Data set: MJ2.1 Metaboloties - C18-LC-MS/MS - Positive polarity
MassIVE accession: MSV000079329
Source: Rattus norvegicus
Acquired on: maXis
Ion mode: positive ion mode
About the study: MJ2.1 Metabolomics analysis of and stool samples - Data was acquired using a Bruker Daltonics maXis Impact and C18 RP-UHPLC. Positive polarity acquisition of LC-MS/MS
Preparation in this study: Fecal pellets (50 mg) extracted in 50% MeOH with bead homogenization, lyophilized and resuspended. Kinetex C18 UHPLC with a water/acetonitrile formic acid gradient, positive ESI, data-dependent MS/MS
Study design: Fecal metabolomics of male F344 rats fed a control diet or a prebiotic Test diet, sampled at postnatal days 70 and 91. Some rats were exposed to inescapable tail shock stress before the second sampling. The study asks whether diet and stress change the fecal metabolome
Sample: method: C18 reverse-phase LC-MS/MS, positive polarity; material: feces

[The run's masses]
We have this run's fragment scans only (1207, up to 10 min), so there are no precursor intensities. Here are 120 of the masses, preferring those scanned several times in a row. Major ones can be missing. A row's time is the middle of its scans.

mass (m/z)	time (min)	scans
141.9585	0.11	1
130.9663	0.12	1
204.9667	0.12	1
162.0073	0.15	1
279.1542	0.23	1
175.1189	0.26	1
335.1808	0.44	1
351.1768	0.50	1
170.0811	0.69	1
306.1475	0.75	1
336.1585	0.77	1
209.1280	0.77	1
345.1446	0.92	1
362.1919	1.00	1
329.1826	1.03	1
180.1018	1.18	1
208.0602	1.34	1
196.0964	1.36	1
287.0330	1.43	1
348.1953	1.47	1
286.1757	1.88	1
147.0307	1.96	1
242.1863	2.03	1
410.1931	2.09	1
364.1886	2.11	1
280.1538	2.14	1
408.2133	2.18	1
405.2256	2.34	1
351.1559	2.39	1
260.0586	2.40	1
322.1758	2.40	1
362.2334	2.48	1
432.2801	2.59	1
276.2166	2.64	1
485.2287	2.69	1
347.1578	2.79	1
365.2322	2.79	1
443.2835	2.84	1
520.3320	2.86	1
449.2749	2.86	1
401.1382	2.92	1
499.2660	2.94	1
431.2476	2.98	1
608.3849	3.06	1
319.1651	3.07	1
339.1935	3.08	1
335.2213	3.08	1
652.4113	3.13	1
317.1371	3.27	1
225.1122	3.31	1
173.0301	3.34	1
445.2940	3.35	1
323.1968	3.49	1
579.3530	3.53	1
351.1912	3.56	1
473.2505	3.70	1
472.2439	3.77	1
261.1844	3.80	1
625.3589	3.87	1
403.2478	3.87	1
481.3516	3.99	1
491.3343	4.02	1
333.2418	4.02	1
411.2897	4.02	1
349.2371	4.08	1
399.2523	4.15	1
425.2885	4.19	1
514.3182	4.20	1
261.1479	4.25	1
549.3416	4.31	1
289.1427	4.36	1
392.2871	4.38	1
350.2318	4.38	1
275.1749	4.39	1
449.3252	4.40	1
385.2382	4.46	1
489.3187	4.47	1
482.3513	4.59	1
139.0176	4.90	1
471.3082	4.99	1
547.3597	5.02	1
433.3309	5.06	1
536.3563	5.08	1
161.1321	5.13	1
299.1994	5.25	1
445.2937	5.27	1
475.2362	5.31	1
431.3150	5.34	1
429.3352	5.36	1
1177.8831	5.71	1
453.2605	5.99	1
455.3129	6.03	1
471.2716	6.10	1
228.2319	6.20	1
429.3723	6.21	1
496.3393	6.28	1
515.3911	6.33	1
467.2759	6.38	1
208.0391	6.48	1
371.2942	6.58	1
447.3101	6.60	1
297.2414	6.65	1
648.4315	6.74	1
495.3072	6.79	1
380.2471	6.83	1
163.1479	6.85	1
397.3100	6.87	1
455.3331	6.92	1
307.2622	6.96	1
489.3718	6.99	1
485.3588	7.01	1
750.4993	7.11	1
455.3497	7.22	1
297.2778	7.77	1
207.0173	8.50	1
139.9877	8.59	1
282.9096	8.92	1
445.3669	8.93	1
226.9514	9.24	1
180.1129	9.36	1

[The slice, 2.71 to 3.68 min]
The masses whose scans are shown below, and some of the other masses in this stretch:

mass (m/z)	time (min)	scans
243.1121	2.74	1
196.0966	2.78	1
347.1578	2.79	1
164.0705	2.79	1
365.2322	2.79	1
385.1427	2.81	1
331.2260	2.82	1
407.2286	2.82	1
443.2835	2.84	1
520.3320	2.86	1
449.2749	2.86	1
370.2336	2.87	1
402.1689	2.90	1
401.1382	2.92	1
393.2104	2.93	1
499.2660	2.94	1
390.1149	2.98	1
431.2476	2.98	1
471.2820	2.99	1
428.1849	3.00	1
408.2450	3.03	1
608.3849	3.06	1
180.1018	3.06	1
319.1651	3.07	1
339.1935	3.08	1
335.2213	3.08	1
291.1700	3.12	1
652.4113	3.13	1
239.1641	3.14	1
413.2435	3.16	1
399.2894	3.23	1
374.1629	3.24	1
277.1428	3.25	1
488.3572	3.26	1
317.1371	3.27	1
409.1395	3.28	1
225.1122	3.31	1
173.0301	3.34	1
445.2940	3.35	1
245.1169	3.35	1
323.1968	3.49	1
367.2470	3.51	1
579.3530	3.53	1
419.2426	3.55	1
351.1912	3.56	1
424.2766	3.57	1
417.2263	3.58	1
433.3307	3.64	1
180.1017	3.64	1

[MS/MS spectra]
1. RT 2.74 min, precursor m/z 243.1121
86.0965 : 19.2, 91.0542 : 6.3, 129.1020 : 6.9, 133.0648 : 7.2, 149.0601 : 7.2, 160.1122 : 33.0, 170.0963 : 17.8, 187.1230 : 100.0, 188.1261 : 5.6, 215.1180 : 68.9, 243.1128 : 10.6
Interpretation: Composition C14H15N2O2+; not identified further. Estimated probability 0.99.
Peaks:
  91.0542 C7H7+
  133.0648 C9H9O+
  149.0601 C9H9O2+
  160.1122 C11H14N+
  170.0963 C12H12N+
  187.1230 C12H15N2+
  215.1180 C13H15N2O+
  243.1128 precursor

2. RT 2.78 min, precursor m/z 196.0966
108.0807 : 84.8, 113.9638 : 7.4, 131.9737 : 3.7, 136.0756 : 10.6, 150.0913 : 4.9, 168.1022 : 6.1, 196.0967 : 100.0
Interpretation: Composition C10H14NO3+; not identified further. Estimated probability 1.00.
Peaks:
  108.0807 C7H10N+
  136.0756 C8H10NO+
  150.0913 C9H12NO+
  168.1022 C9H14NO2+
  196.0967 precursor

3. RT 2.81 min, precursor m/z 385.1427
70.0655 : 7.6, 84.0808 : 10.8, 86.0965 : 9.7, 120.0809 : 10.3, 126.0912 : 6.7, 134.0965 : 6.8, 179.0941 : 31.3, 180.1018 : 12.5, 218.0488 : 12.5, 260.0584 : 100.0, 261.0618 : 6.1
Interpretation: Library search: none. Ranked ion formulas (unconfirmed): C17H25N2O6S+, score 0.57; C20H22ClN4O2+, score 0.12. If right, neutral C17H24N2O6S, [M+H]+. Under C17H25N2O6S+: peaks explained: 260.0584 C10H14NO5S+, 218.0488 C8H12NO4S+, 180.1018 C10H14NO2+, 134.0965 C9H12N+, 126.0912 C7H12NO+, 120.0809 C8H10N+, 86.0965 C5H12N+, 84.0808 C5H10N+, 70.0655 C4H8N+.

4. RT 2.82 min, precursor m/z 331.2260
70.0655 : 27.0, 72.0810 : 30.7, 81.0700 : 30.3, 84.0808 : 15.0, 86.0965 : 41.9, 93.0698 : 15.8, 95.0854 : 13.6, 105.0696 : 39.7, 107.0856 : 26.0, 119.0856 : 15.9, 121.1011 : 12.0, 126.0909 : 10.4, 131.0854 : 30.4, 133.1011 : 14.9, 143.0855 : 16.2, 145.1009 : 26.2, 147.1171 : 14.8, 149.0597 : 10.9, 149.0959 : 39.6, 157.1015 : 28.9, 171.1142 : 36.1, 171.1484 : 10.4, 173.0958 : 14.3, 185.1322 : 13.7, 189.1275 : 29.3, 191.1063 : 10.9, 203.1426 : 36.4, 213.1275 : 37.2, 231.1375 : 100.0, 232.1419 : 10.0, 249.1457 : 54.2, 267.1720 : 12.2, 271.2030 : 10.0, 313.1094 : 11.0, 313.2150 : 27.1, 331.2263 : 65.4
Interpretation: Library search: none. No formula scored well. Precursor loses H2O to 313.2150. Fragments with one fitting formula: 157.1015 C12H13+, 149.0959 C10H13O+, 147.1171 C11H15+, 145.1009 C11H13+, 143.0855 C11H11+, 133.1011 C10H13+, 131.0854 C10H11+, 121.1011 C9H13+, 119.0856 C9H11+, 107.0856 C8H11+, 105.0696 C8H9+, 95.0854 C7H11+, 93.0698 C7H9+, 86.0965 C5H12N+, 84.0808 C5H10N+, 81.0700 C6H9+, 72.0810 C4H10N+, 70.0655 C4H8N+. Possible markers: 86.0965 (leucine or isoleucine immonium), 84.0808 (lysine or pipecolate immonium), 70.0655 (proline immonium).

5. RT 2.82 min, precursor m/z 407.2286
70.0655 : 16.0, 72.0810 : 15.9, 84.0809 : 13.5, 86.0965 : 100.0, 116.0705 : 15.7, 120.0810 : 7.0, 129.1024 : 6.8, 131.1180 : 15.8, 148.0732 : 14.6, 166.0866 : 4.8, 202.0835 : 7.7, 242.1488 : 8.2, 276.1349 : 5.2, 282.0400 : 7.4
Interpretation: Ion C20H31N4O5+, likely [M+H]+ of C20H30N4O5; structure open. Estimated probability 0.98.
Peaks:
  70.0655 C4H8N+
  72.0810 C4H10N+
  84.0809 C5H10N+
  86.0965 C5H12N+
  116.0705 C5H10NO2+
  120.0810 C8H10N+
  129.1024 C6H13N2O+
  131.1180 C6H15N2O+
  166.0866 C9H12NO2+
  242.1488 C11H20N3O3+
  276.1349 C14H18N3O3+
Candidates for C20H30N4O5 [M+H]+, with the chance of each:
  Leu-Gln-Phe, CC(C)CC(N)C(=O)NC(CCC(N)=O)C(=O)NC(Cc1ccccc1)C(=O)O, p=0.27
  Ile-Gln-Phe, CCC(C)C(N)C(=O)NC(CCC(N)=O)C(=O)NC(Cc1ccccc1)C(=O)O, p=0.03
  none of these, p=0.70

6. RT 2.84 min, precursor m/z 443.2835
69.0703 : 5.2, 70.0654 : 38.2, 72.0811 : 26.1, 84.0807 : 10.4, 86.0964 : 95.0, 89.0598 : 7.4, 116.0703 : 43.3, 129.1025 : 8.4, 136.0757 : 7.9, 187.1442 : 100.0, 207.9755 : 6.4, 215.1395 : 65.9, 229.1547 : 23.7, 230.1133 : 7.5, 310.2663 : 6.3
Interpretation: Ion C21H39N4O6+, likely [M+H]+ of C21H38N4O6; structure open. Estimated probability 0.97.
Peaks:
  69.0703 C5H9+
  70.0654 C4H8N+
  72.0811 C4H10N+
  84.0807 C5H10N+
  86.0964 C5H12N+
  116.0703 C5H10NO2+
  129.1025 C6H13N2O+
  136.0757 C8H10NO+
  187.1442 C9H19N2O2+
  215.1395 C10H19N2O3+
  229.1547 C11H21N2O3+
  230.1133 C9H16N3O4+
Candidates for C21H38N4O6 [M+H]+, with the chance of each:
  CCC(C)C(NC(=O)C(N)C(C)O)C(=O)NC(C(=O)N1CCCC1C(=O)O)C(C)CC (in silico), p=0.07
  CCC(C)C(NC(=O)C(N)C(C)O)C(=O)NC(CC(C)C)C(=O)N1CCCC1C(=O)O (in silico), p=0.04
  none of these, p=0.89

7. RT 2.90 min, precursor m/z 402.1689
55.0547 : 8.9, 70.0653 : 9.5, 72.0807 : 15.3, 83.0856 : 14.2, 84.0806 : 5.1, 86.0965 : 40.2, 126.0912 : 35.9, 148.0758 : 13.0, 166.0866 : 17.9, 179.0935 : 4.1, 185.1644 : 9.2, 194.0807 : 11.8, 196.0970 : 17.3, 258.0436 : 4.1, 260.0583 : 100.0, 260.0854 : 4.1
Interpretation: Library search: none. Ranked ion formulas (unconfirmed): C17H28N3O6S+, score 0.43. Fragments with one fitting formula: 166.0866 C9H12NO2+, 126.0912 C7H12NO+, 86.0965 C5H12N+, 84.0806 C5H10N+, 83.0856 C6H11+, 72.0807 C4H10N+, 70.0653 C4H8N+, 55.0547 C4H7+. Possible markers: 86.0965 (leucine or isoleucine immonium).

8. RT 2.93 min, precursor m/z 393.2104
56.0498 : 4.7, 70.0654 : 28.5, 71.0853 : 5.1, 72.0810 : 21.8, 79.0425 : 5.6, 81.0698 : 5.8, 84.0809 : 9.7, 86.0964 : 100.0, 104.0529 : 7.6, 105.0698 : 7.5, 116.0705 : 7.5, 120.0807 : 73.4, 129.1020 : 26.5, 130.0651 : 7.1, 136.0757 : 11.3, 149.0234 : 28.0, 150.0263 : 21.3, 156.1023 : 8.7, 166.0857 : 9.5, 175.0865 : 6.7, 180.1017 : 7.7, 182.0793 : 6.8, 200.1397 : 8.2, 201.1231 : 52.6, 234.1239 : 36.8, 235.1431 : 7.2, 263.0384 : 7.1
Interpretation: Ion C19H29N4O5+, likely [M+H]+ of C19H28N4O5; structure open. Estimated probability 0.92. Class: Polypeptides.
Peaks:
  56.0498 C3H6N+
  70.0654 C4H8N+
  71.0853 C5H11+
  72.0810 C4H10N+
  81.0698 C6H9+
  84.0809 C5H10N+
  86.0964 C5H12N+
  105.0698 C8H9+
  116.0705 C5H10NO2+
  120.0807 C8H10N+
  129.1020 C6H13N2O+
  130.0651 C9H8N+
  136.0757 C8H10NO+
  149.0234 C8H5O3+
  156.1023 C8H14NO2+
  166.0857 C9H12NO2+
  175.0865 C10H11N2O+
  180.1017 C10H14NO2+
  200.1397 C9H18N3O2+
  201.1231 C9H17N2O3+
  234.1239 C12H16N3O2+
  235.1431 C13H19N2O2+

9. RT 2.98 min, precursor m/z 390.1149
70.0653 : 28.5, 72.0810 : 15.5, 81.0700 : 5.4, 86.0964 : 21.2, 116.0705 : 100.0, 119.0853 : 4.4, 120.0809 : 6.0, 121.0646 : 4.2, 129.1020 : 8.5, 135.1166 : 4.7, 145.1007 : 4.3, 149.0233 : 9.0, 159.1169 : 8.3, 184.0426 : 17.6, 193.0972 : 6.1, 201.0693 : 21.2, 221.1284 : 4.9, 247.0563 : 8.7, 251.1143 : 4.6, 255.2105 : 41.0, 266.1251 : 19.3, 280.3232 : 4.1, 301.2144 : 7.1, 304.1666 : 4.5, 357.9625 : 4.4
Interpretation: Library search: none. No formula scored well. Fragments with one fitting formula: 159.1169 C12H15+, 129.1020 C6H13N2O+, 120.0809 C8H10N+, 116.0705 C5H10NO2+, 86.0964 C5H12N+, 81.0700 C6H9+, 72.0810 C4H10N+, 70.0653 C4H8N+. Possible markers: 86.0964 (leucine or isoleucine immonium), 70.0653 (proline immonium).

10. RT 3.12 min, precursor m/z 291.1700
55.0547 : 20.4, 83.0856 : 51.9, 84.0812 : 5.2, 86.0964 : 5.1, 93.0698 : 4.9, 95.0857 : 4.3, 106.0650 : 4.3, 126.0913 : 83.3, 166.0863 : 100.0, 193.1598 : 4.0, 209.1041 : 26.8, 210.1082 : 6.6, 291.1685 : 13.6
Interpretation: Ion formula probably C16H23N2O3+. Estimated probability 0.68.
Peaks:
  55.0547 C4H7+
  83.0856 C6H11+
  84.0812 C5H10N+
  86.0964 C5H12N+
  93.0698 C7H9+
  95.0857 C7H11+
  106.0650 C7H8N+
  126.0913 C7H12NO+
  166.0863 C9H12NO2+
  209.1041 C11H15NO3+•
  291.1685 precursor

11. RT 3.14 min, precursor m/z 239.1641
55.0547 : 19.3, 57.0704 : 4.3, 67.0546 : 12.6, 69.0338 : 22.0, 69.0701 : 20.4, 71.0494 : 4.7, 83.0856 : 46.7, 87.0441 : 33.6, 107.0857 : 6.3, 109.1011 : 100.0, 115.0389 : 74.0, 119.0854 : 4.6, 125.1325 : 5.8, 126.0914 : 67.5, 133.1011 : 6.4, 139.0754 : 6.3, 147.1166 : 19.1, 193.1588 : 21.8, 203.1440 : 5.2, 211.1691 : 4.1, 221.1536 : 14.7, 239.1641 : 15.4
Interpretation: Composition C14H23O3+; not identified further. Estimated probability 0.98.
Peaks:
  55.0547 C4H7+
  57.0704 C4H9+
  67.0546 C5H7+
  69.0338 C4H5O+
  69.0701 C5H9+
  71.0494 C4H7O+
  83.0856 C6H11+
  87.0441 C4H7O2+
  107.0857 C8H11+
  109.1011 C8H13+
  115.0389 C5H7O3+
  119.0854 C9H11+
  125.1325 C9H17+
  133.1011 C10H13+
  139.0754 C8H11O2+
  147.1166 C11H15+
  193.1588 C13H21O+
  211.1691 C13H23O2+
  221.1536 C14H21O2+
  239.1641 precursor

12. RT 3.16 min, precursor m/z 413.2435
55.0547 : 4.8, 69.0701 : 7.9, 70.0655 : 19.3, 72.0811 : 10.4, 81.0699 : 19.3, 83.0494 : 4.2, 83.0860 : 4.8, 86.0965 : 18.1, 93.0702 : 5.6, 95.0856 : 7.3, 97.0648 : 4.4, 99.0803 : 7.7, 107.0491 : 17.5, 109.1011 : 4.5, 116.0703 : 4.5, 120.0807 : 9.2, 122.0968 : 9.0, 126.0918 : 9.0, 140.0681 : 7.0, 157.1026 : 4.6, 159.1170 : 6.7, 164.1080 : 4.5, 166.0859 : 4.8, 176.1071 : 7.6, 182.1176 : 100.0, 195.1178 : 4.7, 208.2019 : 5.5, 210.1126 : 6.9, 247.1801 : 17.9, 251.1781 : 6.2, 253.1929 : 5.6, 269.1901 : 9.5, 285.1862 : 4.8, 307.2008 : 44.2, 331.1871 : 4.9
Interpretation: Composition C24H33N2O4+; not identified further. Estimated probability 0.92.
Peaks:
  55.0547 C4H7+
  69.0701 C5H9+
  70.0655 C4H8N+
  72.0811 C4H10N+
  81.0699 C6H9+
  83.0494 C5H7O+
  83.0860 C6H11+
  86.0965 C5H12N+
  93.0702 C7H9+
  95.0856 C7H11+
  97.0648 C6H9O+
  99.0803 C6H11O+
  107.0491 C7H7O+
  109.1011 C8H13+
  116.0703 C5H10NO2+
  120.0807 C8H10N+
  122.0968 C8H12N+
  126.0918 C7H12NO+
  159.1170 C12H15+
  166.0859 C9H12NO2+
  176.1071 C11H14NO+
  182.1176 C10H16NO2+
  195.1178 C15H15+
  210.1126 C11H16NO3+
  247.1801 C15H23N2O+
  269.1901 C19H25O+
  307.2008 C17H27N2O3+

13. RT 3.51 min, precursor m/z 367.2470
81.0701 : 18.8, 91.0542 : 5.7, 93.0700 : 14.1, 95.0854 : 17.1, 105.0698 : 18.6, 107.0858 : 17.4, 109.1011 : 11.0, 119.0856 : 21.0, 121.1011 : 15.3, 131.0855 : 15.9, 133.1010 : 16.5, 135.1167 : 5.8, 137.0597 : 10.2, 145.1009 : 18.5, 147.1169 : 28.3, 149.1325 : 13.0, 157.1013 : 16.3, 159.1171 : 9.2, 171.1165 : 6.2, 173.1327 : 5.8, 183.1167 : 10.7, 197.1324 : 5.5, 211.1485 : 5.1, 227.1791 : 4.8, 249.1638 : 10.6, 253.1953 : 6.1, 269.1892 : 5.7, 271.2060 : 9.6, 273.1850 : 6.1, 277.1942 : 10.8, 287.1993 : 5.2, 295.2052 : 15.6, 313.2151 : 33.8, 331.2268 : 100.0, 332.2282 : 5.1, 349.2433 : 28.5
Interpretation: Level 3: related to the [M+H-H2O]+ ion of aphidicolin, CC1(CO)C(O)CCC2(C)C1CCC1CC3CC12CCC3(O)CO, with +CH2O2 (+46.0055 Da). That gives C21H35O5+. The formula is firmer than the structure.
Peaks:
  81.0701 C6H9+
  91.0542 C7H7+
  93.0700 C7H9+
  95.0854 C7H11+
  105.0698 C8H9+
  107.0858 C8H11+
  109.1011 C8H13+
  119.0856 C9H11+
  121.1011 C9H13+
  131.0855 C10H11+
  133.1010 C10H13+
  135.1167 C10H15+
  137.0597 C8H9O2+
  145.1009 C11H13+
  147.1169 C11H15+
  149.1325 C11H17+
  157.1013 C12H13+
  159.1171 C12H15+
  171.1165 C13H15+
  173.1327 C13H17+
  197.1324 C15H17+
  273.1850 C18H25O2+
  313.2151 C21H29O2+
  331.2268 C21H31O3+

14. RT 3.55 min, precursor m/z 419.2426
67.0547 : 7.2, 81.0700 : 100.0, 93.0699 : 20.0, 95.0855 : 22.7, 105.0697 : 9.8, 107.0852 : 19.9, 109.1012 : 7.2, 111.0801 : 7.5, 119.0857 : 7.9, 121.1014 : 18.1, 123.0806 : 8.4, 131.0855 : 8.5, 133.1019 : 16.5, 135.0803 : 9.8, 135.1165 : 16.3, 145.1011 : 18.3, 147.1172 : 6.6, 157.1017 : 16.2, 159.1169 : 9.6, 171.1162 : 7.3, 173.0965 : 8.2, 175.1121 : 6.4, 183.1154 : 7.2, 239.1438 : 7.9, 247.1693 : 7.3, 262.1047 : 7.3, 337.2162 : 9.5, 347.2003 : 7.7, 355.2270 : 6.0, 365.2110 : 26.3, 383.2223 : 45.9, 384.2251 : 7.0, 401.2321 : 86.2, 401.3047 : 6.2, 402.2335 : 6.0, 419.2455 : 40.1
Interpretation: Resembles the [M+H-H2O]+ spectrum of Gitoxigenin (CC12CCC(O)CC1CCC1C2CCC2(C)C(C3=CC(=O)OC3)C(O)CC12O, m/z 373.2373); the precursor differs by +CH2O2. That gives C24H35O6+. The link is tentative.
Peaks:
  67.0547 C5H7+
  81.0700 C6H9+
  93.0699 C7H9+
  95.0855 C7H11+
  105.0697 C8H9+
  107.0852 C8H11+
  109.1012 C8H13+
  119.0857 C9H11+
  121.1014 C9H13+
  123.0806 C8H11O+
  131.0855 C10H11+
  133.1019 C10H13+
  135.1165 C10H15+
  145.1011 C11H13+
  147.1172 C11H15+
  157.1017 C12H13+
  159.1169 C12H15+
  171.1162 C13H15+
  337.2162 C23H29O2+
  355.2270 C23H31O3+
  365.2110 C24H29O3+
  383.2223 C24H31O4+
  401.2321 C24H33O5+
  419.2455 precursor

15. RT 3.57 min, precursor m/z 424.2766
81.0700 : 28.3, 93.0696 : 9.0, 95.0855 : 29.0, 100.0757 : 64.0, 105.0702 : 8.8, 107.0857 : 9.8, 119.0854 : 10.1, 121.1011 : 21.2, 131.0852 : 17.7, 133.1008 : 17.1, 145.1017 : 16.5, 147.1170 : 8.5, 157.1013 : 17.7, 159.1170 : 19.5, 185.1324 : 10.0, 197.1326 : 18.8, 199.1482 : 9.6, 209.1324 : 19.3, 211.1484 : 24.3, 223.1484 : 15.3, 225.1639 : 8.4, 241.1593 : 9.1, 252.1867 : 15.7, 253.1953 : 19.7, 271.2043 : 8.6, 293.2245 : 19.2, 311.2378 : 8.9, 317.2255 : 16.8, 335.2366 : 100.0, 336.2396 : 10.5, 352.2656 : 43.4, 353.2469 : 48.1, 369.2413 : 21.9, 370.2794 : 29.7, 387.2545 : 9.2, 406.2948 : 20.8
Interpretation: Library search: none. No formula scored well. Fragments with one fitting formula: 159.1170 C12H15+, 157.1013 C12H13+, 147.1170 C11H15+, 145.1017 C11H13+, 133.1008 C10H13+, 131.0852 C10H11+, 121.1011 C9H13+, 119.0854 C9H11+, 107.0857 C8H11+, 105.0702 C8H9+, 100.0757 C5H10NO+, 95.0855 C7H11+, 93.0696 C7H9+, 81.0700 C6H9+.

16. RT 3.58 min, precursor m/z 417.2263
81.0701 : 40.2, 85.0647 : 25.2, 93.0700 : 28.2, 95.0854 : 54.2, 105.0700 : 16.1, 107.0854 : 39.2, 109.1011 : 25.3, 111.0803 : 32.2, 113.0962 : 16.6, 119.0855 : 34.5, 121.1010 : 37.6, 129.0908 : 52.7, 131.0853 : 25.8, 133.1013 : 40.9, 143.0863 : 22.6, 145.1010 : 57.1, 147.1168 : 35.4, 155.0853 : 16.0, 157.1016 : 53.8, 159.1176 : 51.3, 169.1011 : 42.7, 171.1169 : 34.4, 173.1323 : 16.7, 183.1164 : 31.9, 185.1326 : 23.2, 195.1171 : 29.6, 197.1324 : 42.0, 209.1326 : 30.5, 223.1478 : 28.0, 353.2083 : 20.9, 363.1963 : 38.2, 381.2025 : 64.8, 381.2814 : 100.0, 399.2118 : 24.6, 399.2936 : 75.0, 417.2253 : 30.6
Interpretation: Composition C24H33O6+; not identified further. Estimated probability 1.00.
Peaks:
  81.0701 C6H9+
  85.0647 C5H9O+
  93.0700 C7H9+
  95.0854 C7H11+
  105.0700 C8H9+
  107.0854 C8H11+
  109.1011 C8H13+
  111.0803 C7H11O+
  113.0962 C7H13O+
  119.0855 C9H11+
  121.1010 C9H13+
  129.0908 C7H13O2+
  131.0853 C10H11+
  133.1013 C10H13+
  143.0863 C11H11+
  145.1010 C11H13+
  147.1168 C11H15+
  155.0853 C12H11+
  157.1016 C12H13+
  159.1176 C12H15+
  169.1011 C13H13+
  171.1169 C13H15+
  173.1323 C13H17+
  183.1164 C14H15+
  185.1326 C14H17+
  195.1171 C15H15+
  197.1324 C15H17+
  209.1326 C16H17+
  223.1478 C17H19+
  363.1963 C24H27O3+
  417.2253 precursor

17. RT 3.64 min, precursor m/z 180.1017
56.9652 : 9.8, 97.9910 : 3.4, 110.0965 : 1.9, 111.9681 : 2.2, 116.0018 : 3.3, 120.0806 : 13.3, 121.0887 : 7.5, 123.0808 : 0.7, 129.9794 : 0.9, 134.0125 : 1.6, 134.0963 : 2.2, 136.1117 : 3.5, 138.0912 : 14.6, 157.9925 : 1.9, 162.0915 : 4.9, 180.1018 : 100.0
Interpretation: Composition C10H14NO2+; not identified further. Estimated probability 0.99.
Peaks:
  110.0965 C7H12N+
  120.0806 C8H10N+
  121.0887 C8H11N+•
  123.0808 C8H11O+
  134.0963 C9H12N+
  136.1117 C9H14N+
  138.0912 C8H12NO+
  162.0915 C10H12NO+
  180.1018 precursor

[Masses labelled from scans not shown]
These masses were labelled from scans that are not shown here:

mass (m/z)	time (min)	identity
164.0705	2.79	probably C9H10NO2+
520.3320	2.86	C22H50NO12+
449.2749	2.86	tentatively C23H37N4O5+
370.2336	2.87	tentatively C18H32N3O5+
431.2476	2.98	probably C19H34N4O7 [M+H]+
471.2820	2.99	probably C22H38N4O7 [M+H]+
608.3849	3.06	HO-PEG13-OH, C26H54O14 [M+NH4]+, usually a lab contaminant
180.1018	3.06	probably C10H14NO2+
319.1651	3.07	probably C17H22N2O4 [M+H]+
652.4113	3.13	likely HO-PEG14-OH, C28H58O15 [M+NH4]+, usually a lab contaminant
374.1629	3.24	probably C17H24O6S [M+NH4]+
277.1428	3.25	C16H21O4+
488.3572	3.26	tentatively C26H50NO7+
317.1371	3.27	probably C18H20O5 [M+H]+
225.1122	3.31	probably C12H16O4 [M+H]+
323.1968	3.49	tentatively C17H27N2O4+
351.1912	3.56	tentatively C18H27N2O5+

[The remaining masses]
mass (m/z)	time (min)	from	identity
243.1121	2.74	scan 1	C14H15N2O2+
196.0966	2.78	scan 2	C10H14NO3+
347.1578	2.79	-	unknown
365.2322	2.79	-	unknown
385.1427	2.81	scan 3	unknown
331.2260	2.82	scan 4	unknown
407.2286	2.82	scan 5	probably C20H30N4O5 [M+H]+
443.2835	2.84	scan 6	probably C21H38N4O6 [M+H]+
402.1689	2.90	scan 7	unknown
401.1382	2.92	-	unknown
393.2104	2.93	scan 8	probably C19H28N4O5 [M+H]+
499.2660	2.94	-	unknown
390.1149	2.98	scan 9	unknown
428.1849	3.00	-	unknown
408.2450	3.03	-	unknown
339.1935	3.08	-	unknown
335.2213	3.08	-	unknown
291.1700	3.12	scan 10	tentatively C16H23N2O3+
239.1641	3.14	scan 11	C14H23O3+
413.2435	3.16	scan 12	C24H33N2O4+
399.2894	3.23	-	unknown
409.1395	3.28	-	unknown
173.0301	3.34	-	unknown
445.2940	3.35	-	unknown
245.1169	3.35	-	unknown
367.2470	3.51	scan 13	C21H35O5+
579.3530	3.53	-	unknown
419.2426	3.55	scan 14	C24H35O6+
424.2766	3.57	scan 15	unknown
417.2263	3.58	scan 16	C24H33O6+
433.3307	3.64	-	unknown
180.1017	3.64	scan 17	C10H14NO2+